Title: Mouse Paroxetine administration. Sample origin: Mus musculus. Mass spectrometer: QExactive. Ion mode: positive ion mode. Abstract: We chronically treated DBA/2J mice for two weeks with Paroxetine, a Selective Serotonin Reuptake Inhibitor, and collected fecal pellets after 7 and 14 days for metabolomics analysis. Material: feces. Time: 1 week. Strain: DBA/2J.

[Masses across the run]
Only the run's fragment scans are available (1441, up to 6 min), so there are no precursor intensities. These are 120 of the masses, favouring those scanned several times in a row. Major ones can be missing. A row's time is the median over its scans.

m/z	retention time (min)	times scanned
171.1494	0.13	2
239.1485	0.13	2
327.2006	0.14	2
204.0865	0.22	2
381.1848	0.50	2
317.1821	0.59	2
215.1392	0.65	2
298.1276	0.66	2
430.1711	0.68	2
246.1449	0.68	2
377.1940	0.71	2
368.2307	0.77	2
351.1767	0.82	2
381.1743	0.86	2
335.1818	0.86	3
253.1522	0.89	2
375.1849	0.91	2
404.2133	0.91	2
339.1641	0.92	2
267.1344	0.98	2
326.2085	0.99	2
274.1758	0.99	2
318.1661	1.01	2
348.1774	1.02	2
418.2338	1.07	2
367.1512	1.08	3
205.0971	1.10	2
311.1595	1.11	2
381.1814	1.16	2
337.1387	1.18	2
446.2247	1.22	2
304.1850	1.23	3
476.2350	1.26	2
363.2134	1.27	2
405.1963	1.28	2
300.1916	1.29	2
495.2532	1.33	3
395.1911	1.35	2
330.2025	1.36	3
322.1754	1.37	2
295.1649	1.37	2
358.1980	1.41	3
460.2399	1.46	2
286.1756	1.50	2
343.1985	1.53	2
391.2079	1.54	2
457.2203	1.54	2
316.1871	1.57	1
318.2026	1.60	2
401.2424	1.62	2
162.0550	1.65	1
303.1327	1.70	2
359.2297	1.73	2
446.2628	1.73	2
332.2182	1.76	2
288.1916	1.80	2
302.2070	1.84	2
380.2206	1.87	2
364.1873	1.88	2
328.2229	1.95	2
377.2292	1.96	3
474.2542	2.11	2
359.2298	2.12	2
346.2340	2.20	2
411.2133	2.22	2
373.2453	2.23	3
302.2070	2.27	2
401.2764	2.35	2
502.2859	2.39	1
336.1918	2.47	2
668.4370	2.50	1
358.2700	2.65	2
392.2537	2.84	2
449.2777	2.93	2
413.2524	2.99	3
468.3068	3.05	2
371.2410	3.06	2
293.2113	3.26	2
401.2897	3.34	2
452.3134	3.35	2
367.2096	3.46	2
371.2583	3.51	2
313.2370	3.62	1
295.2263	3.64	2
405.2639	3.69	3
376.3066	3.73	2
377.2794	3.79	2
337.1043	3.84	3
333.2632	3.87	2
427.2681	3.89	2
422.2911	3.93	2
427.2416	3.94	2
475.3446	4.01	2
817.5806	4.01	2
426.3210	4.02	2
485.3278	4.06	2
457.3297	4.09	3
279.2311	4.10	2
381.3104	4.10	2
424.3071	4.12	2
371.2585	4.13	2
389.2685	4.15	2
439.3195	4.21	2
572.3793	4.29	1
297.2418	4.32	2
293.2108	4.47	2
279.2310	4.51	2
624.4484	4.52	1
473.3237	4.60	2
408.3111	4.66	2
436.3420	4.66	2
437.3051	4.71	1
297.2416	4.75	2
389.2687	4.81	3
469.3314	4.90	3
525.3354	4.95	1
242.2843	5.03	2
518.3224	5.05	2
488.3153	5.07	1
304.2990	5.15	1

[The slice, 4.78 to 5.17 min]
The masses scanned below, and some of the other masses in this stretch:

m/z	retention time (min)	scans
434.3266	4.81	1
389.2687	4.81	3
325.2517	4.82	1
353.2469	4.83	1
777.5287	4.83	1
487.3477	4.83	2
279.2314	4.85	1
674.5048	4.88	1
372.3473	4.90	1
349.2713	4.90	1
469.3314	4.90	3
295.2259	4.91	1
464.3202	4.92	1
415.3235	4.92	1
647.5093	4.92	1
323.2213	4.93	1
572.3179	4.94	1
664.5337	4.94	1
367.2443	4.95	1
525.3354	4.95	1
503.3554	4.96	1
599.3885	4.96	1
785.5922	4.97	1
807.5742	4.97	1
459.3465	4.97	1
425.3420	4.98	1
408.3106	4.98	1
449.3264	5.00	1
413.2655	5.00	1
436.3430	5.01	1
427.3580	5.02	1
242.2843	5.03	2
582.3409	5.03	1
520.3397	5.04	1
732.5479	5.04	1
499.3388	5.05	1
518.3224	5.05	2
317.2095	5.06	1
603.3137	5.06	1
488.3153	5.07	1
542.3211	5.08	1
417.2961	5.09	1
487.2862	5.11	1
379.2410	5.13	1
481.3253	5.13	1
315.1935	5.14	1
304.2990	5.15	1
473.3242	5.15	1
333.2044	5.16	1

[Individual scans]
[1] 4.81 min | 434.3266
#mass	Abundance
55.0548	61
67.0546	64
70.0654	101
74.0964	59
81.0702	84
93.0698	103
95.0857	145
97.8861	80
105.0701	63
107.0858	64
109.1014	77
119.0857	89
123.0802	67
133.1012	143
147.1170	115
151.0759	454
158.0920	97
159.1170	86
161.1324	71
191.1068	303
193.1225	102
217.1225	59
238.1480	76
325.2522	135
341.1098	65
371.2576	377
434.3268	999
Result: The ion is C26H44NO4+.

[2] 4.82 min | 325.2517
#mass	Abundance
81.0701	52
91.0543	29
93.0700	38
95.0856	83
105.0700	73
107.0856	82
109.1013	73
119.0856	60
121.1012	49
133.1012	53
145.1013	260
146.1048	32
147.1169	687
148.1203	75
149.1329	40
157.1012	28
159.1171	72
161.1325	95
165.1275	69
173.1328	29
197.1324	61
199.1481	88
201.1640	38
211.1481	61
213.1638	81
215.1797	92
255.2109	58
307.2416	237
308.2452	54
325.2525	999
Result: The ion is C23H33O+.

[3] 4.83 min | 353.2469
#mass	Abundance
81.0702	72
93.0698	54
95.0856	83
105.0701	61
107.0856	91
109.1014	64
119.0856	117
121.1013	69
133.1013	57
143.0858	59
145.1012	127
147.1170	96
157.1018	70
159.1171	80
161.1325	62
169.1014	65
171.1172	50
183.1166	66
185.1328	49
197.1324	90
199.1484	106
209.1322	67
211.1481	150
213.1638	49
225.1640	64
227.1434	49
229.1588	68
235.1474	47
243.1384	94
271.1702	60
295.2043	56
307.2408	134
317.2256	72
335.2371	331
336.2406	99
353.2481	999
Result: The ion is C24H33O2+. Class: Steroids and steroid derivatives. Possibly formed in the source.

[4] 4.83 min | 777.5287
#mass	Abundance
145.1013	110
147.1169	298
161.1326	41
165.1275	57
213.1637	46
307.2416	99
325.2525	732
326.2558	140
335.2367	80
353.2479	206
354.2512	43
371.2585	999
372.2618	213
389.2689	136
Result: The ion is C48H73O8+.

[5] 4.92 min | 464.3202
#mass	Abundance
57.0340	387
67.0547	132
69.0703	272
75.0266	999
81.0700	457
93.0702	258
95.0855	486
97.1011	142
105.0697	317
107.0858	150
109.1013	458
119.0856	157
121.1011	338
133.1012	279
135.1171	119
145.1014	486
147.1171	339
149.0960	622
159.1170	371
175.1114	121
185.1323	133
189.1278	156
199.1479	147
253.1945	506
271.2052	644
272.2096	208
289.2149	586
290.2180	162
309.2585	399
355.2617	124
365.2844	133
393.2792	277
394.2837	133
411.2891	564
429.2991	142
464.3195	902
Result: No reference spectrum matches. Tentative formulas, best first: C27H46NO3S+ 0.38. Low-mass fragments fit 145.1014 C11H13+, 109.1013 C8H13+, 95.0855 C7H11+, 81.0700 C6H9+, 57.0340 C3H5O+.

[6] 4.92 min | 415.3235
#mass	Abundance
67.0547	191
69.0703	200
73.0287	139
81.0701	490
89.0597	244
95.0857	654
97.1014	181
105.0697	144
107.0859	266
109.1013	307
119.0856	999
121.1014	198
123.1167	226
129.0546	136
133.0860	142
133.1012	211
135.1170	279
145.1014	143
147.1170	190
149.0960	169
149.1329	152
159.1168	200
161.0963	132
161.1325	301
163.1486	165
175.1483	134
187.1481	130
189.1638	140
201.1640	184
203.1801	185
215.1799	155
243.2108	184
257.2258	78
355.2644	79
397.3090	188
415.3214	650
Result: Fragment formulas: 119.0856 C9H11+, 95.0857 C7H11+, 81.0701 C6H9+. The ion is C27H43O3+.

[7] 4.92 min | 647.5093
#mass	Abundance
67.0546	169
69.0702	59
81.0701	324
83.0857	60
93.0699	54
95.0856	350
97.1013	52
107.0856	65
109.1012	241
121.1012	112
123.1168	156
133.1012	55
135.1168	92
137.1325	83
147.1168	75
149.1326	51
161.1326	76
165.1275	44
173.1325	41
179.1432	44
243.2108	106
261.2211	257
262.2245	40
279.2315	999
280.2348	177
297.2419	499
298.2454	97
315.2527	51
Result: The ion is C36H71O9+. Another ion of the same compound would help confirm this.

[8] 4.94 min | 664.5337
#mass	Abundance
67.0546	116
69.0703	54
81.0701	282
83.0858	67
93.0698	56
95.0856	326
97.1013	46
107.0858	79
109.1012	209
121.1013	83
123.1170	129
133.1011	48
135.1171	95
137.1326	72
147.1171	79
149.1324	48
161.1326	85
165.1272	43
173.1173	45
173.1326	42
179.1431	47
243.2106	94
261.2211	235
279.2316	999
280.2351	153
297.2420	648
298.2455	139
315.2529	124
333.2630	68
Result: Assigned ions: 297.2420 C18H33O3+, 279.2316 C18H31O2+, 95.0856 C7H11+, 81.0701 C6H9+. Likely formula C36H70O9 ([M+NH4]+, ion C36H74NO9+). Class: Fatty Acyls.

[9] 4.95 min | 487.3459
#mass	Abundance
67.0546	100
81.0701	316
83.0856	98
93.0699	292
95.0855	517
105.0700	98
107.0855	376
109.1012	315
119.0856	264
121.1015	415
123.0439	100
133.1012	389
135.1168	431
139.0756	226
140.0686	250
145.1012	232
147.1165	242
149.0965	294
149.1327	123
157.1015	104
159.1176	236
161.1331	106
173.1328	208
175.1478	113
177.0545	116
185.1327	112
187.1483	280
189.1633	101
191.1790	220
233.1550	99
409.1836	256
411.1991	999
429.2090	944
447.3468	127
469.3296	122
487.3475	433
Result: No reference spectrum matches. No confident formula. Low-mass fragments fit 135.1168 C10H15+, 133.1012 C10H13+, 121.1015 C9H13+, 107.0855 C8H11+, 95.0855 C7H11+.

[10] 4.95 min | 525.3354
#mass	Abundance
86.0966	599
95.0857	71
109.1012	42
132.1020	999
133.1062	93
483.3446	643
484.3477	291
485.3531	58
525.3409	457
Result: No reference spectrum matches. No confident formula. Low-mass fragments fit 132.1020 C6H14NO2+, 95.0857 C7H11+, 86.0966 C5H12N+.

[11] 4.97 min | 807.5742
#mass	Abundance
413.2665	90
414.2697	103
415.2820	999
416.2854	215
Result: The ion is C48H80NaO8+. Class: Steroids and steroid derivatives.

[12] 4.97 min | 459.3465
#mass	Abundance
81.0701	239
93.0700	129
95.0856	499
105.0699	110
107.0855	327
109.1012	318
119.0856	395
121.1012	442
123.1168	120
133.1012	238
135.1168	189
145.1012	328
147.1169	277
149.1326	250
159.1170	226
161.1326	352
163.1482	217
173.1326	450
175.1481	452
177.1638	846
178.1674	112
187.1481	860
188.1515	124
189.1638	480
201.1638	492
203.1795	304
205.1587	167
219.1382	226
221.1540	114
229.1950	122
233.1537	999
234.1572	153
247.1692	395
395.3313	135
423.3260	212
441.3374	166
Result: Assigned ions: 233.1537 C15H21O2+, 201.1638 C15H21+, 189.1638 C14H21+, 187.1481 C14H19+, 177.1638 C13H21+, 95.0856 C7H11+. Likely formula C29H46O4 ([M+H]+, ion C29H47O4+). Class: Prenol lipids.

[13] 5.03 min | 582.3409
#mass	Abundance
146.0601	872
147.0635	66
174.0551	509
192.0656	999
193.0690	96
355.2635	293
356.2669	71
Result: Likely formula C34H47NO7 ([M+H]+, ion C34H48NO7+). Class: Steroids and steroid derivatives. This scan alone may not settle the call.
Structure candidates for C34H47NO7 [M+H]+, most likely first: 0.13 CC(CCC(=O)O)C1CCC2C3C(O)CC4CC(OC(=O)CC5C(=O)Nc6ccccc65)CCC4(C)C3CC(O)C12C (in silico); 0.87 none of these

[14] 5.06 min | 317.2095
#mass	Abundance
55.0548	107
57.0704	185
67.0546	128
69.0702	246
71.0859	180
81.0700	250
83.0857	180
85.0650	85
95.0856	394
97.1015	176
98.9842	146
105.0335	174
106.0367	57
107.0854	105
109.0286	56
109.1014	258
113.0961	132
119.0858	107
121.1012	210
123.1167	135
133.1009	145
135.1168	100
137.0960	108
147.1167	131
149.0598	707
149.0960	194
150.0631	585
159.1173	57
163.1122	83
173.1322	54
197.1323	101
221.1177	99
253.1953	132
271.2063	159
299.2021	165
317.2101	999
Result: Best ion formula, uncertain: C20H29O3+.

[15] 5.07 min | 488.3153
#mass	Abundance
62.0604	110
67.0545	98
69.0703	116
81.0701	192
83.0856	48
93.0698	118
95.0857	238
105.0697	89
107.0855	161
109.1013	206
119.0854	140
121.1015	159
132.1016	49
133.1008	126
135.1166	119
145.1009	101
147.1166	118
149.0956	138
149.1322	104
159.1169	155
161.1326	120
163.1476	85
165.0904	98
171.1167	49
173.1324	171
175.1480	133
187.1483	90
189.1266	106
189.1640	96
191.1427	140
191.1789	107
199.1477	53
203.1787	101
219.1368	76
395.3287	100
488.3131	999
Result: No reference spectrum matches. Tentative formulas, best first: C32H42NO3+ 0.75. If right, neutral C32H41NO3, [M+H]+. Low-mass fragments fit 173.1324 C13H17+, 109.1013 C8H13+, 107.0855 C8H11+, 95.0857 C7H11+, 81.0701 C6H9+.

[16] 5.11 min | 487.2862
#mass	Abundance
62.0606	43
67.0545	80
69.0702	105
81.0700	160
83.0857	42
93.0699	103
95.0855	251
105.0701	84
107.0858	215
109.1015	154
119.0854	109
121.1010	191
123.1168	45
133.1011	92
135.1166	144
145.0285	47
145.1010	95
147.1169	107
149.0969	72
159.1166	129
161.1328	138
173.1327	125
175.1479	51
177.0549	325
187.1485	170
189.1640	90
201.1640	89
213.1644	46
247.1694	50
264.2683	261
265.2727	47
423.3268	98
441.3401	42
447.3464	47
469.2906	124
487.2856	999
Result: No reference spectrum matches. No confident formula. Low-mass fragments fit 121.1010 C9H13+, 109.1015 C8H13+, 107.0858 C8H11+, 95.0855 C7H11+, 81.0700 C6H9+.

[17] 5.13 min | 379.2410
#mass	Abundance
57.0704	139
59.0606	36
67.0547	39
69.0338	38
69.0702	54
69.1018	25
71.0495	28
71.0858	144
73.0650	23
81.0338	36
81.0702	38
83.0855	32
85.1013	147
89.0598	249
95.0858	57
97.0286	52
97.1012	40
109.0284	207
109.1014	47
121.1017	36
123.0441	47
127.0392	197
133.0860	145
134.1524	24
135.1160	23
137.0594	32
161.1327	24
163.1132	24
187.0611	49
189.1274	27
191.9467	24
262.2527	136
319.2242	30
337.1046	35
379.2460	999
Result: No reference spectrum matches. No confident formula. Low-mass fragments fit 133.0860 C6H13O3+, 127.0392 C6H7O3+, 109.0284 C6H5O2+, 89.0598 C4H9O2+, 85.1013 C6H13+. Often a marker: 133.0860 (polyethylene glycol unit), 89.0598 (polyethylene glycol unit); isomers are possible.

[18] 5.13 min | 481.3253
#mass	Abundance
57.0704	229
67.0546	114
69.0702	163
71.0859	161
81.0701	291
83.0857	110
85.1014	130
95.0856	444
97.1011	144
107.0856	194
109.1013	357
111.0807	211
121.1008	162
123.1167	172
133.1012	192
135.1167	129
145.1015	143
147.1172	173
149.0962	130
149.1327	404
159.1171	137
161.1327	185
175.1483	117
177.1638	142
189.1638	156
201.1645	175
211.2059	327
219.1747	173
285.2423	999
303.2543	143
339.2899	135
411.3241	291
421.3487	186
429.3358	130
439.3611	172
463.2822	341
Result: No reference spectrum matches. No confident formula. Low-mass fragments fit 149.1327 C11H17+, 109.1013 C8H13+, 95.0856 C7H11+, 81.0701 C6H9+, 57.0704 C4H9+.

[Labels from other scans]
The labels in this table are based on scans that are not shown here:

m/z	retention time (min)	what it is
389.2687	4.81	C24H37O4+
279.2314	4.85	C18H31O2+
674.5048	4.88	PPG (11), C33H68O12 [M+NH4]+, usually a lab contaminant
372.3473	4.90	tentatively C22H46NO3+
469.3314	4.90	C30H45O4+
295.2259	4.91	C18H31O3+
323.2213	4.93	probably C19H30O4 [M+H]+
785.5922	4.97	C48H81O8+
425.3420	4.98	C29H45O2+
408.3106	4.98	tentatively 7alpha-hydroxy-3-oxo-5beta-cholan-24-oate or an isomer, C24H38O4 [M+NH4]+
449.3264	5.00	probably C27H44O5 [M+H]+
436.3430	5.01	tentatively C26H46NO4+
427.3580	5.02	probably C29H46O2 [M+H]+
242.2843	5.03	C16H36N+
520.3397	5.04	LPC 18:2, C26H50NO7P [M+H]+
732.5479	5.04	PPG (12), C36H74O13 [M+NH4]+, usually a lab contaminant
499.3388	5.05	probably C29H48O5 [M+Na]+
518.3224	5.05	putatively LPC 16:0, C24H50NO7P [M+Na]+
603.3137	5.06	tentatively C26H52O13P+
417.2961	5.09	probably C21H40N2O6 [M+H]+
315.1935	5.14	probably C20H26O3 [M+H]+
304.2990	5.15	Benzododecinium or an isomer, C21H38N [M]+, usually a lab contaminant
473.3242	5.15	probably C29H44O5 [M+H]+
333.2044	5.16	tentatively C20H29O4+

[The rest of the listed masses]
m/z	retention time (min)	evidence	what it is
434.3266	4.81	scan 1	C26H44NO4+
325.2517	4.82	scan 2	C23H33O+
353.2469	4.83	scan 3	C24H33O2+
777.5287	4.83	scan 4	C48H73O8+
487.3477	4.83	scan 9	unknown
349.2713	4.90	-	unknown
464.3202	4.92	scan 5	unknown
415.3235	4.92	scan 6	C27H43O3+
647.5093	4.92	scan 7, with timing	probably [M+H]+ of the molecule that gives 664.5337 (C36H70O9)
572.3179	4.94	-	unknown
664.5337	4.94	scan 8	probably C36H70O9 [M+NH4]+
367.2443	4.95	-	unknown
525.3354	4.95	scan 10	unknown
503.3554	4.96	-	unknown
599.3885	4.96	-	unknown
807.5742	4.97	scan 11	C48H80NaO8+
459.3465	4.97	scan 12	probably C29H46O4 [M+H]+
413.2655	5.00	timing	probably [M+Na]+ of the molecule that gives 408.3106 (tentatively 7alpha-hydroxy-3-oxo-5beta-cholan-24-oate or an isomer)
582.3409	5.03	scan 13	probably C34H47NO7 [M+H]+
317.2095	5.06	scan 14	tentatively C20H29O3+
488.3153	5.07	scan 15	unknown
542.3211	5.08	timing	probably [M+Na]+ of the molecule that gives 520.3397 (LPC 18:2)
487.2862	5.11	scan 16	unknown
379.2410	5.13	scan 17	unknown
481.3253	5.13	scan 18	unknown

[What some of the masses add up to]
- At 4.94 min, 2 masses probably come from one molecule, C36H70O9: 664.5337 [M+NH4]+ and 647.5093 [M+H]+.
- At 4.98 min, 2 masses probably come from one molecule, tentatively 7alpha-hydroxy-3-oxo-5beta-cholan-24-oate or an isomer (C24H38O4): 408.3106 [M+NH4]+ and 413.2655 [M+Na]+.
- At 5.04 min, 2 masses probably come from one molecule, LPC 18:2 (C26H50NO7P): 520.3397 [M+H]+ and 542.3211 [M+Na]+.